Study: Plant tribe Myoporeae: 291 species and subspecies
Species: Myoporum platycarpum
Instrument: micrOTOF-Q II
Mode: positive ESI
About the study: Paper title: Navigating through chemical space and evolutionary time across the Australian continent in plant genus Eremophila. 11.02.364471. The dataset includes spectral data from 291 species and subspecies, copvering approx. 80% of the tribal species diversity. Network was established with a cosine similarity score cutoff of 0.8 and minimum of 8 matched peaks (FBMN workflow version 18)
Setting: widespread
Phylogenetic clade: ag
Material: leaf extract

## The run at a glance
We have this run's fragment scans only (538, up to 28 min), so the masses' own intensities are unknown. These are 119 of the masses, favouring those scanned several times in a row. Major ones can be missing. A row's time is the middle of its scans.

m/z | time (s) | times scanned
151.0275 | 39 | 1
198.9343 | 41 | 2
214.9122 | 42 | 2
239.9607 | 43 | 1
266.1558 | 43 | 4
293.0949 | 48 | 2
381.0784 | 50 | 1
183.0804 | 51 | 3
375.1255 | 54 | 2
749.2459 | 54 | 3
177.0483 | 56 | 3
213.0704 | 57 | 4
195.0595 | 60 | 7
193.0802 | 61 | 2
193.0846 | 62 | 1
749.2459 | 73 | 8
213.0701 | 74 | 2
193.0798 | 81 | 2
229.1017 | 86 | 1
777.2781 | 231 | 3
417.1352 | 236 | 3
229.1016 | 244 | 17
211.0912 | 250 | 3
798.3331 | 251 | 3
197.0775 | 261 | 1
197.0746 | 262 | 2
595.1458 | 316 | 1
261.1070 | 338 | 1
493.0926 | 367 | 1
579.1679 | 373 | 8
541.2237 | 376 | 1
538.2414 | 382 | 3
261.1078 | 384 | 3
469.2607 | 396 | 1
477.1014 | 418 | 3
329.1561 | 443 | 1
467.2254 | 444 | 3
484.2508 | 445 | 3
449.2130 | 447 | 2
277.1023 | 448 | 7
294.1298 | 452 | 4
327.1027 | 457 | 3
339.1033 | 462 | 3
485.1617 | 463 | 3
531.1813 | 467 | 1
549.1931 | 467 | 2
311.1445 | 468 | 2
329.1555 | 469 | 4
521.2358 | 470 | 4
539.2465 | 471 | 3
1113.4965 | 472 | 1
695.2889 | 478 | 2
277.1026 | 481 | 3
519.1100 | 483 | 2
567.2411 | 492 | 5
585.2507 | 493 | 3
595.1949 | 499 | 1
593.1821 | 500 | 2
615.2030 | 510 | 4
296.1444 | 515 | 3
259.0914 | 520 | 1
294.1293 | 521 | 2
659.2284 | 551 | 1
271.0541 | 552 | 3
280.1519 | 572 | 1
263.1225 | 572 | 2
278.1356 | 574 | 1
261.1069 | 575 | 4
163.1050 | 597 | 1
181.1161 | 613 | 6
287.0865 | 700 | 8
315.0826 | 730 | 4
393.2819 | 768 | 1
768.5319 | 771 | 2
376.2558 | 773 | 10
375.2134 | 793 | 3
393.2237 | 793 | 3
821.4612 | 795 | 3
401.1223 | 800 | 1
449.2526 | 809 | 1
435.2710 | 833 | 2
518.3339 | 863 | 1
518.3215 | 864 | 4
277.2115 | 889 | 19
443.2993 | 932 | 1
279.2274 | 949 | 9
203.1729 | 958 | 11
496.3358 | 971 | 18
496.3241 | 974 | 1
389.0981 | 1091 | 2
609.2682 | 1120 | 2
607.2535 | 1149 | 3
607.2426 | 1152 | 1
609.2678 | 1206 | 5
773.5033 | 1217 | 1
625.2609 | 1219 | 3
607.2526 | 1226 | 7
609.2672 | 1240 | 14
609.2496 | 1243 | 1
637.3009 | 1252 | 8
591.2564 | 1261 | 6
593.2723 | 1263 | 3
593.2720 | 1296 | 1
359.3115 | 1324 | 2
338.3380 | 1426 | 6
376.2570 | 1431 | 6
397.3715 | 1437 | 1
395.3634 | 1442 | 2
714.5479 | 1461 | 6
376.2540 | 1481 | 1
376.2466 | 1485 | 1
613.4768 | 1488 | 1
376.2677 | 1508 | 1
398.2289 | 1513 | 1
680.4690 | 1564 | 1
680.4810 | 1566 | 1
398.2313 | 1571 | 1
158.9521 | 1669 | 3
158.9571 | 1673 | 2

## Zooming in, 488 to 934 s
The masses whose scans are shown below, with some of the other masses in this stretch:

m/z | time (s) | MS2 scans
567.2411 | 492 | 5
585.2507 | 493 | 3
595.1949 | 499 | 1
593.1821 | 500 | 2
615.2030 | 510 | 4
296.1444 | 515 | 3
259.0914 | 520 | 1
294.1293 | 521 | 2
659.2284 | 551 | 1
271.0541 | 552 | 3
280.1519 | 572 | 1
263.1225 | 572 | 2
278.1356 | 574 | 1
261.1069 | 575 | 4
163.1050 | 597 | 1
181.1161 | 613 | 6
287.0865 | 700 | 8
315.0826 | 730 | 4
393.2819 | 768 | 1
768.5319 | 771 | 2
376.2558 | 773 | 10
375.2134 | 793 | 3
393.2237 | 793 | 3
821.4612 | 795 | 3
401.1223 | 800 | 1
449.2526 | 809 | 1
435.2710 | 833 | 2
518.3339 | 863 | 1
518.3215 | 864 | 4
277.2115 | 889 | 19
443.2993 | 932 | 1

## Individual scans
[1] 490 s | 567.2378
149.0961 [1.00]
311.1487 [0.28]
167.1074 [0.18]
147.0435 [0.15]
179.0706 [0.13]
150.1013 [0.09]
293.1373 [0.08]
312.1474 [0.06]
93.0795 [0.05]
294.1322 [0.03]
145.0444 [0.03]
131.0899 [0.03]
Ion formula probably C28H39O12+. This ion alone may not settle the call.
Fragment ions: 311.1487: C16H23O6+; 293.1373: C16H21O5+; 179.0706: C10H11O3+; 167.1074: C10H15O2+; 149.0961: C10H13O+; 147.0435: C9H7O2+

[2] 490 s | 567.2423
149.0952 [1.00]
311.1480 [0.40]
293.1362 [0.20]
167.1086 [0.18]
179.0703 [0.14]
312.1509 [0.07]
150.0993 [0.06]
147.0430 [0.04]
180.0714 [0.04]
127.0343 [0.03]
Ion formula probably C28H39O12+. This ion alone may not settle the call.
Fragment ions: 311.1480: C16H23O6+; 293.1362: C16H21O5+; 179.0703: C10H11O3+; 149.0952: C10H13O+

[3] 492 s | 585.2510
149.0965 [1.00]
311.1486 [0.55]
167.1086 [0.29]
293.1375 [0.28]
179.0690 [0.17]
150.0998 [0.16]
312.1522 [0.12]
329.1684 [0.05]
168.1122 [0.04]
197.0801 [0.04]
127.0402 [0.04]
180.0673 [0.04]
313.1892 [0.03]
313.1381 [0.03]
Ion formula probably C28H41O13+.
Fragment ions: 311.1486: C16H23O6+; 293.1375: C16H21O5+; 197.0801: C10H13O4+; 179.0690: C10H11O3+; 149.0965: C10H13O+

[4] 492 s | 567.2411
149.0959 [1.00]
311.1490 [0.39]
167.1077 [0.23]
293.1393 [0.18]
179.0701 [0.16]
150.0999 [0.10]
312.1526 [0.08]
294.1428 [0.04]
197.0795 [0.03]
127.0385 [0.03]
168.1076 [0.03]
Ion formula probably C28H39O12+. This ion alone may not settle the call.
Fragment ions: 311.1490: C16H23O6+; 293.1393: C16H21O5+; 179.0701: C10H11O3+; 167.1077: C10H15O2+; 149.0959: C10H13O+

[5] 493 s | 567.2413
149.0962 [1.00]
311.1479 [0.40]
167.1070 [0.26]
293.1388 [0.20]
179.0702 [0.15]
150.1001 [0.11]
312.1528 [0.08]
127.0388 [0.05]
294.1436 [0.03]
Ion formula probably C28H39O12+. This ion alone may not settle the call.
Fragment ions: 311.1479: C16H23O6+; 293.1388: C16H21O5+; 179.0702: C10H11O3+; 167.1070: C10H15O2+; 149.0962: C10H13O+; 127.0388: C6H7O3+

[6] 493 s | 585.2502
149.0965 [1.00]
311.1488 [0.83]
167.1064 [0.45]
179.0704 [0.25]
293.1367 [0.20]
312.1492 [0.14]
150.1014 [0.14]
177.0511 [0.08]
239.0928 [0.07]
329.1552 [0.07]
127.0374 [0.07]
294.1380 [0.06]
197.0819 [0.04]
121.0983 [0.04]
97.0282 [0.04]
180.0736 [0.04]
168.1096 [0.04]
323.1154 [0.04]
Ion formula probably C28H41O13+.
Fragment ions: 329.1552: C16H25O7+; 311.1488: C16H23O6+; 293.1367: C16H21O5+; 239.0928: C12H15O5+; 197.0819: C10H13O4+; 179.0704: C10H11O3+; 167.1064: C10H15O2+; 149.0965: C10H13O+; 127.0374: C6H7O3+; 97.0282: C5H5O2+

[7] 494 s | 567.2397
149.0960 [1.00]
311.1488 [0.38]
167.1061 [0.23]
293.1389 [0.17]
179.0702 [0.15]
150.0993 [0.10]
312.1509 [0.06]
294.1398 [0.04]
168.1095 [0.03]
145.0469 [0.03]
Ion formula probably C28H39O12+. This ion alone may not settle the call.
Fragment ions: 311.1488: C16H23O6+; 293.1389: C16H21O5+; 179.0702: C10H11O3+; 167.1061: C10H15O2+; 149.0960: C10H13O+

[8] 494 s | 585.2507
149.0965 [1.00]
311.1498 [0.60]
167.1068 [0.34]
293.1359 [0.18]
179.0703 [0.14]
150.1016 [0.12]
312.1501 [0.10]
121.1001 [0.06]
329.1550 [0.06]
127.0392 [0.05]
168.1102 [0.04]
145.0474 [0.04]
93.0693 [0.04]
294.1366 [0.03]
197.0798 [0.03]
Ion formula probably C28H41O13+.
Fragment ions: 311.1498: C16H23O6+; 293.1359: C16H21O5+; 179.0703: C10H11O3+; 167.1068: C10H15O2+; 149.0965: C10H13O+; 127.0392: C6H7O3+; 121.1001: C9H13+

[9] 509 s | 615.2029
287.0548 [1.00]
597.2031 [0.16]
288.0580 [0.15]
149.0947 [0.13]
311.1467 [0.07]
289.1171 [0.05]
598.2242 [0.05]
Likely formula C31H34O13 ([M+H]+, ion C31H35O13+). A better scan would help confirm this.
Ranked candidates for C31H34O13 [M+H]+: CC(C)(O)C1CC=C(C(=O)OCC2OC(Oc3c(-c4ccc(O)cc4)oc4cc(O)cc(O)c4c3=O)C(O)C(O)C2O)CC1 0.17; none of these 0.83
Fragment ions: 597.2031: C31H33O12+ (H2O lost); 311.1467: C16H23O6+; 287.0548: C15H11O6+; 149.0947: C10H13O+

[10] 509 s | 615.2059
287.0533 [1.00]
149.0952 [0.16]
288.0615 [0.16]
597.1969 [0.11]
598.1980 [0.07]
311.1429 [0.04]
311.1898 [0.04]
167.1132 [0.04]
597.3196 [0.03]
Likely formula C31H34O13 ([M+H]+, ion C31H35O13+).
Ranked candidates for C31H34O13 [M+H]+: CC(C)(O)C1CC=C(C(=O)OCC2OC(Oc3c(-c4ccc(O)cc4)oc4cc(O)cc(O)c4c3=O)C(O)C(O)C2O)CC1 0.21; none of these 0.79
Fragment ions: 597.1969: C31H33O12+ (H2O lost); 311.1429: C23H19O+; 287.0533: C15H11O6+; 149.0952: C10H13O+

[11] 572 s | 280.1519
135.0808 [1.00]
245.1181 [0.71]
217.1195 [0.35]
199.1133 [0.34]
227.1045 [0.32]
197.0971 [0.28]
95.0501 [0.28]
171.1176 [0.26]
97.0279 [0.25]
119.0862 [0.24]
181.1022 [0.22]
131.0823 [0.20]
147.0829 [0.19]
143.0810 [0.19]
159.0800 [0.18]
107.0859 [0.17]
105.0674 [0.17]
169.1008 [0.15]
Ion formula probably C15H22NO4+.
Fragment ions: 245.1181: C15H17O3+ (H2O + NH3 lost); 227.1045: C15H15O2+ (2 H2O + NH3 lost); 217.1195: C14H17O2+ (CH5NO2 lost); 199.1133: C14H15O+; 197.0971: C14H13O+; 181.1022: C14H13+; 171.1176: C13H15+ (C2H7NO4 lost); 169.1008: C13H13+; 159.0800: C11H11O+ (C4H11NO3 lost); 135.0808: C9H11O+ (C6H11NO3 lost); 119.0862: C9H11+ (C6H11NO4 lost); 107.0859: C8H11+ (C7H11NO4 lost); 97.0279: C5H5O2+ (C10H17NO2 lost); 95.0501: C6H7O+ (C9H15NO3 lost)

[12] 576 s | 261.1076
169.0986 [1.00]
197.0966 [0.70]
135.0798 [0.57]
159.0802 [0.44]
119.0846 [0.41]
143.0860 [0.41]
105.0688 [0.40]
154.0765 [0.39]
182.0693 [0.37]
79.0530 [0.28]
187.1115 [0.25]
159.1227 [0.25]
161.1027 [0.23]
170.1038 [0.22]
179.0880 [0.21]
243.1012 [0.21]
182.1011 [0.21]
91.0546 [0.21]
Ion formula C15H17O4+; adduct and structure open.
Fragment ions: 243.1012: C15H15O3+ (H2O lost); 197.0966: C14H13O+ (CH2O2 + H2O lost); 187.1115: C13H15O+ (C2H2O3 lost); 159.0802: C11H11O+ (C4H6O3 lost); 143.0860: C11H11+ (C4H6O4 lost); 135.0798: C9H11O+ (C6H6O3 lost); 119.0846: C9H11+ (C6H6O4 lost); 105.0688: C8H9+ (C7H8O4 lost); 91.0546: C7H7+ (C8H10O4 lost); 79.0530: C6H7+ (C9H10O4 lost)

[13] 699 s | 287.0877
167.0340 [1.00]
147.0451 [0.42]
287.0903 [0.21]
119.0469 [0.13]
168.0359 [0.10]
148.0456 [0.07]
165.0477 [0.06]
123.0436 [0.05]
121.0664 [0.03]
[M+H]+ of C16H14O5; a weak lead is Sakuranetin, COc1cc(O)c2c(c1)OC(c1ccc(O)cc1)CC2=O or something close to it.
Ranked candidates for C16H14O5 [M+H]+: Sakuranetin, COc1cc(O)c2c(c1)OC(c1ccc(O)cc1)CC2=O 0.11; none of these 0.89
Fragment ions: 287.0903: C16H15O5+ (precursor); 167.0340: C8H7O4+ (C8H8O lost); 147.0451: C9H7O2+ (C7H8O3 lost); 123.0436: C7H7O2+ (C9H8O3 lost)

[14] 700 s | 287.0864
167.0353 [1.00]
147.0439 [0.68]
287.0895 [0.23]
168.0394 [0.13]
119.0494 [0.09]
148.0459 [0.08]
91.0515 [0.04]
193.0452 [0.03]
[M+H]+ of C16H14O5; a weak lead is Sakuranetin, COc1cc(O)c2c(c1)OC(c1ccc(O)cc1)CC2=O or something close to it.
Ranked candidates for C16H14O5 [M+H]+: Sakuranetin, COc1cc(O)c2c(c1)OC(c1ccc(O)cc1)CC2=O 0.11; none of these 0.89
Fragment ions: 287.0895: C16H15O5+ (precursor); 167.0353: C8H7O4+ (C8H8O lost); 147.0439: C9H7O2+ (C7H8O3 lost); 119.0494: C8H7O+ (C8H8O4 lost)

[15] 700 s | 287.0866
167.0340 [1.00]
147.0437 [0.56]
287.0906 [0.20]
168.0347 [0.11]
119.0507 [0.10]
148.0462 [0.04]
[M+H]+ of C16H14O5; a weak lead is Sakuranetin, COc1cc(O)c2c(c1)OC(c1ccc(O)cc1)CC2=O or something close to it.
Ranked candidates for C16H14O5 [M+H]+: Sakuranetin, COc1cc(O)c2c(c1)OC(c1ccc(O)cc1)CC2=O 0.11; none of these 0.89
Fragment ions: 287.0906: C16H15O5+ (precursor); 167.0340: C8H7O4+ (C8H8O lost); 147.0437: C9H7O2+ (C7H8O3 lost); 119.0507: C8H7O+ (C8H8O4 lost)

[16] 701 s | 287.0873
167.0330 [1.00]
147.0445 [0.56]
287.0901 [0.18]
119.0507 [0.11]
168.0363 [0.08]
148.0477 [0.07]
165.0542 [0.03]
[M+H]+ of C16H14O5; a weak lead is Sakuranetin, COc1cc(O)c2c(c1)OC(c1ccc(O)cc1)CC2=O or something close to it.
Ranked candidates for C16H14O5 [M+H]+: Sakuranetin, COc1cc(O)c2c(c1)OC(c1ccc(O)cc1)CC2=O 0.11; none of these 0.89
Fragment ions: 287.0901: C16H15O5+ (precursor); 167.0330: C8H7O4+ (C8H8O lost); 147.0445: C9H7O2+ (C7H8O3 lost); 119.0507: C8H7O+ (C8H8O4 lost)

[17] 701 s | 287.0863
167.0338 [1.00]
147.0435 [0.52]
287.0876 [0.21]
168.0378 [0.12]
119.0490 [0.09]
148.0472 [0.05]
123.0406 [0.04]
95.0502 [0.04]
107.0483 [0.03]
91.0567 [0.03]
[M+H]+ of C16H14O5; a weak lead is Sakuranetin, COc1cc(O)c2c(c1)OC(c1ccc(O)cc1)CC2=O or something close to it.
Ranked candidates for C16H14O5 [M+H]+: Sakuranetin, COc1cc(O)c2c(c1)OC(c1ccc(O)cc1)CC2=O 0.11; none of these 0.89
Fragment ions: 167.0338: C8H7O4+ (C8H8O lost); 147.0435: C9H7O2+ (C7H8O3 lost); 119.0490: C8H7O+ (C8H8O4 lost)

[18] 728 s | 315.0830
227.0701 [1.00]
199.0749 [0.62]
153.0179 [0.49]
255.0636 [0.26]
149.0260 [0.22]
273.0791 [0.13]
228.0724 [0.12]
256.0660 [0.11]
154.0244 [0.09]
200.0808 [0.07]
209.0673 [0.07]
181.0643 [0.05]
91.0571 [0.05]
[M+H]+ of C17H14O6, probably CC(=O)OC1C(=O)c2c(O)cc(O)cc2OC1c1ccccc1.
Ranked candidates for C17H14O6 [M+H]+: CC(=O)OC1C(=O)c2c(O)cc(O)cc2OC1c1ccccc1 0.86; none of these 0.14
Fragment ions: 255.0636: C15H11O4+ (*C1C(=O)c2c(O)cc(O)cc2OC1c1ccccc1); 227.0701: C14H11O3+ (C3H4O3 lost); 199.0749: C13H11O2+ (C4H4O4 lost); 181.0643: C13H9O+ (C4H6O5 lost); 153.0179: C7H5O4+ (C10H10O2 lost)

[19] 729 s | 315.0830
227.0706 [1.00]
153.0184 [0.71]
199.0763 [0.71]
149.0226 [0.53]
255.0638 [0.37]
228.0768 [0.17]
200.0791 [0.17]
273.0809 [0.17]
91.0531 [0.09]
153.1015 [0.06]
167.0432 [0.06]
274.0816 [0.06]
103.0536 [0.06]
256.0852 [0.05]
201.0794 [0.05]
[M+H]+ of C17H14O6, probably CC(=O)OC1C(=O)c2c(O)cc(O)cc2OC1c1ccccc1.
Ranked candidates for C17H14O6 [M+H]+: CC(=O)OC1C(=O)c2c(O)cc(O)cc2OC1c1ccccc1 0.86; none of these 0.14
Fragment ions: 255.0638: C15H11O4+ (*C1C(=O)c2c(O)cc(O)cc2OC1c1ccccc1); 227.0706: C14H11O3+ (C3H4O3 lost); 199.0763: C13H11O2+ (C4H4O4 lost); 153.0184: C7H5O4+ (C10H10O2 lost); 149.0226: C8H5O3+ (C9H10O3 lost); 103.0536: C8H7+; 91.0531: C7H7+ benzyl/tropylium

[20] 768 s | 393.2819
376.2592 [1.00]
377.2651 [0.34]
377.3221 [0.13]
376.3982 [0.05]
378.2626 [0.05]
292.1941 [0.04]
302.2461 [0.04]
Ion formula probably C21H37N4O3+.
Ranked candidates for C21H33N3O3 [M+NH4]+: CC(C)(C)C(=O)Nc1cc(NC(=O)C(C)(C)C)cc(NC(=O)C(C)(C)C)c1 0.28; none of these 0.72
Fragment ions: 376.2592: C21H34N3O3+ (NH3 lost)

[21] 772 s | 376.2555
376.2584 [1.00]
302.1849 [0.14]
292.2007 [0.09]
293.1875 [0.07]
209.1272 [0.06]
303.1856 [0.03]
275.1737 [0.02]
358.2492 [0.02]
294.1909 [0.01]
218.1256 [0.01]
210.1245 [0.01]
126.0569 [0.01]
[M+H]+ of C21H33N3O3, probably CC(C)(C)C(=O)Nc1cc(NC(=O)C(C)(C)C)cc(NC(=O)C(C)(C)C)c1. Likely class: Benzene and substituted derivatives.
Ranked candidates for C21H33N3O3 [M+H]+: CC(C)(C)C(=O)Nc1cc(NC(=O)C(C)(C)C)cc(NC(=O)C(C)(C)C)c1 0.76; none of these 0.24
Fragment ions: 376.2584: C21H34N3O3+ (precursor); 358.2492: C21H32N3O2+ (H2O lost); 302.1849: C17H24N3O2+ (C4H10O lost); 292.2007: C16H26N3O2+ (*Nc1cc(NC(=O)C(C)(C)C)cc(NC(=O)C(C)(C)C)c1); 275.1737: C16H23N2O2+ (*c1cc(NC(=O)C(C)(C)C)cc(NC(=O)C(C)(C)C)c1); 210.1245: C10H16N3O2+ (C11H18O lost); 209.1272: C11H17N2O2+ (C10H17NO lost)

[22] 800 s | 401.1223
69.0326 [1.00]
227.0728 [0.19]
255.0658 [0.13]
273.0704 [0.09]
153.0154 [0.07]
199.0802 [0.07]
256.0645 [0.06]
Ion formula probably C21H21O8+.
Fragment ions: 255.0658: C15H11O4+ (C6H10O4 lost); 227.0728: C14H11O3+ (C7H10O5 lost); 69.0326: C4H5O+

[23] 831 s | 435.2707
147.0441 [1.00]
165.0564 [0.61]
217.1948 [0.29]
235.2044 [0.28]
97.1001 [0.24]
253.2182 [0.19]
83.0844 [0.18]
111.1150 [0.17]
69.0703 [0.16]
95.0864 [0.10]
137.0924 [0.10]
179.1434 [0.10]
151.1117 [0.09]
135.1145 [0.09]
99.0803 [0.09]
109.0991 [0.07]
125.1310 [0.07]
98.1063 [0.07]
Likely formula C25H38O6 ([M+H]+, ion C25H39O6+).
Fragment ions: 253.2182: C16H29O2+ (C9H10O4 lost); 235.2044: C16H27O+; 217.1948: C16H25+; 179.1434: C12H19O+; 165.0564: C9H9O3+; 151.1117: C10H15O+; 147.0441: C9H7O2+; 125.1310: C9H17+; 111.1150: C8H15+; 99.0803: C6H11O+; 97.1001: C7H13+; 95.0864: C7H11+; 83.0844: C6H11+; 69.0703: C5H9+

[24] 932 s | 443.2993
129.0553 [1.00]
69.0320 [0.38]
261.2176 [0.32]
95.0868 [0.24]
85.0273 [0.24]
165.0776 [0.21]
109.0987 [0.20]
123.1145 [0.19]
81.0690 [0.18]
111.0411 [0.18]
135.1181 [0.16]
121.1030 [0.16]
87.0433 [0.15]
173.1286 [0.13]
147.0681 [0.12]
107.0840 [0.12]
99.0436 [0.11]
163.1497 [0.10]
A weak lead: FA 18:3 ester of mannitol, C24H42O7, [M+H]+.
Fragment ions: 163.1497: C12H19+; 135.1181: C10H15+; 129.0553: C6H9O3+; 107.0840: C8H11+; 99.0436: C5H7O2+; 95.0868: C7H11+; 87.0433: C4H7O2+; 85.0273: C4H5O2+; 81.0690: C6H9+; 69.0320: C4H5O+

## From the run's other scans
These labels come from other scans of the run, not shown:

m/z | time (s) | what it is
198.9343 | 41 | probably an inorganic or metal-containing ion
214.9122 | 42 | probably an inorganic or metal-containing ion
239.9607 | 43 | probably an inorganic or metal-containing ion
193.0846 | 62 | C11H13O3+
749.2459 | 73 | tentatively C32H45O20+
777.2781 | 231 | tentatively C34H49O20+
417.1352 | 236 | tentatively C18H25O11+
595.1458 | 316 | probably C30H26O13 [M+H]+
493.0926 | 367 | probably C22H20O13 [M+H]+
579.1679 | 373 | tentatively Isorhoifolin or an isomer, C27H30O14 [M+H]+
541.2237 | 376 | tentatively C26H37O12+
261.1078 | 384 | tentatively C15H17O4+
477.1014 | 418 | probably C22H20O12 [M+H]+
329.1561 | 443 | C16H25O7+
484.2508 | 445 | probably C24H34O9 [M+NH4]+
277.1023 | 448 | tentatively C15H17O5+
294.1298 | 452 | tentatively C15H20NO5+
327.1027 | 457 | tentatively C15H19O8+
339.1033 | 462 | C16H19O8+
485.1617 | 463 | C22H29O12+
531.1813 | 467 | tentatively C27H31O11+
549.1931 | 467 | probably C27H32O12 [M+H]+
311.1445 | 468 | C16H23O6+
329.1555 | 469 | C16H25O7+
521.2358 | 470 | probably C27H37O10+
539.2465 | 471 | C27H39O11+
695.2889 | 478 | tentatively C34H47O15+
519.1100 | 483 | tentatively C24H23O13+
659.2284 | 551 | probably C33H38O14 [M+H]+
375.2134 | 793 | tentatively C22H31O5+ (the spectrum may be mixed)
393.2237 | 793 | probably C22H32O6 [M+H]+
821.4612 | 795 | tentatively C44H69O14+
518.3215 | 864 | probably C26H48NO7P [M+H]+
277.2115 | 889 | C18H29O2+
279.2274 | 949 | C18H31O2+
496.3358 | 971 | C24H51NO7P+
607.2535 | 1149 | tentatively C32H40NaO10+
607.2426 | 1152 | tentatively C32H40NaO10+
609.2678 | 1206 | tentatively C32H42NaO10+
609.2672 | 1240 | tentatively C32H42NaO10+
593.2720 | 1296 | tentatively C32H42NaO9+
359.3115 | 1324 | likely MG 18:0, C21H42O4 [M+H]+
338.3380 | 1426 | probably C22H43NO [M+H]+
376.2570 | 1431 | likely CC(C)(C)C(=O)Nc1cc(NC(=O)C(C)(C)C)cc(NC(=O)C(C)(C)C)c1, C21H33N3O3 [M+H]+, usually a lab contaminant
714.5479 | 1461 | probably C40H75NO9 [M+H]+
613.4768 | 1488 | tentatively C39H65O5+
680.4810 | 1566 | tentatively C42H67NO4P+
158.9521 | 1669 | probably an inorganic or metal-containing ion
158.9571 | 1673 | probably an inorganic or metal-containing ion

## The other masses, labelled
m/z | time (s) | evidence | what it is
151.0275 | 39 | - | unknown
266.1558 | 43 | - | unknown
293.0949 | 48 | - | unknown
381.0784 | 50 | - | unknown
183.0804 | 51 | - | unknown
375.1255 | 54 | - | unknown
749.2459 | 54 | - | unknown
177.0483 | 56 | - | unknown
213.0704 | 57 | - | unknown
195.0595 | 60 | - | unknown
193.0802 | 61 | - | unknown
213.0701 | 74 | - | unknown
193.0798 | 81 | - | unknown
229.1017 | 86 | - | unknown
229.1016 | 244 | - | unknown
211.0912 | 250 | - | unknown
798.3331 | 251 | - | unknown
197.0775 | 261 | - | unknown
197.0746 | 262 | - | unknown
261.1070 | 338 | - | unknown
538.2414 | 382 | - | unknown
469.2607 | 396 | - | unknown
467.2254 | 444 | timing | probably [M+H]+ of the molecule that gives 484.2508 (C24H34O9)
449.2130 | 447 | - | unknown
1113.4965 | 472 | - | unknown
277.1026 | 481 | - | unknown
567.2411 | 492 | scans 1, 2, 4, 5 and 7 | tentatively C28H39O12+
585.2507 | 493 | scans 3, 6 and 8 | tentatively C28H41O13+
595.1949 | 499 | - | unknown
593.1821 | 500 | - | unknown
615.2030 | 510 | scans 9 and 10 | probably C31H34O13 [M+H]+
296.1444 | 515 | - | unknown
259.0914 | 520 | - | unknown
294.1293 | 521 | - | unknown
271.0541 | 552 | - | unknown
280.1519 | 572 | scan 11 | tentatively C15H22NO4+
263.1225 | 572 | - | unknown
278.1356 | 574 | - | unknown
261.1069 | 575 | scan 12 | C15H17O4+
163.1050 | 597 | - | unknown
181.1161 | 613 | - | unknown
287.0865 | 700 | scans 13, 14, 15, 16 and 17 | tentatively Sakuranetin or an isomer, C16H14O5 [M+H]+
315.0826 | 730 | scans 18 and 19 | likely CC(=O)OC1C(=O)c2c(O)cc(O)cc2OC1c1ccccc1, C17H14O6 [M+H]+
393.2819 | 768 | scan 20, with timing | probably [M+NH4]+ of the molecule that gives 376.2558 (C21H33N3O3), usually a lab contaminant
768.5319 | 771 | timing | probably [2M+NH4]+ of the molecule that gives 376.2558 (C21H33N3O3), usually a lab contaminant
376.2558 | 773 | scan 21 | likely CC(C)(C)C(=O)Nc1cc(NC(=O)C(C)(C)C)cc(NC(=O)C(C)(C)C)c1, C21H33N3O3 [M+H]+, usually a lab contaminant
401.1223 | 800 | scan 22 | tentatively C21H21O8+
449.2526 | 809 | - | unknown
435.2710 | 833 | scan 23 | probably C25H38O6 [M+H]+
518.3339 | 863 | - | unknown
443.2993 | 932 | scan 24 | tentatively FA 18:3 ester of mannitol, C24H42O7 [M+H]+
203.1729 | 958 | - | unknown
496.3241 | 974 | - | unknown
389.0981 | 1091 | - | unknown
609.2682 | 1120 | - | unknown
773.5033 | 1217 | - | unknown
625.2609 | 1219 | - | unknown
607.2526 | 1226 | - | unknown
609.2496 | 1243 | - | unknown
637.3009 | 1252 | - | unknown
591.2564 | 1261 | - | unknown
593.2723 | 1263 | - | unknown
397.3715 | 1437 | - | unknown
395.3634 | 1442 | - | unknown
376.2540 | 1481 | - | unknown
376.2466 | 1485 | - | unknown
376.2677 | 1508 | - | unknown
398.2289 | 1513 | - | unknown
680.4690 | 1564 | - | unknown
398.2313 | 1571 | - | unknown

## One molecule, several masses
- At 445 s, 2 masses probably come from one molecule, C24H34O9: 484.2508 [M+NH4]+ and 467.2254 [M+H]+.
- At 773 s, 3 masses probably come from one molecule, likely CC(C)(C)C(=O)Nc1cc(NC(=O)C(C)(C)C)cc(NC(=O)C(C)(C)C)c1 (C21H33N3O3), usually a lab contaminant: 376.2558 [M+H]+, 393.2819 [M+NH4]+ and 768.5319 [2M+NH4]+.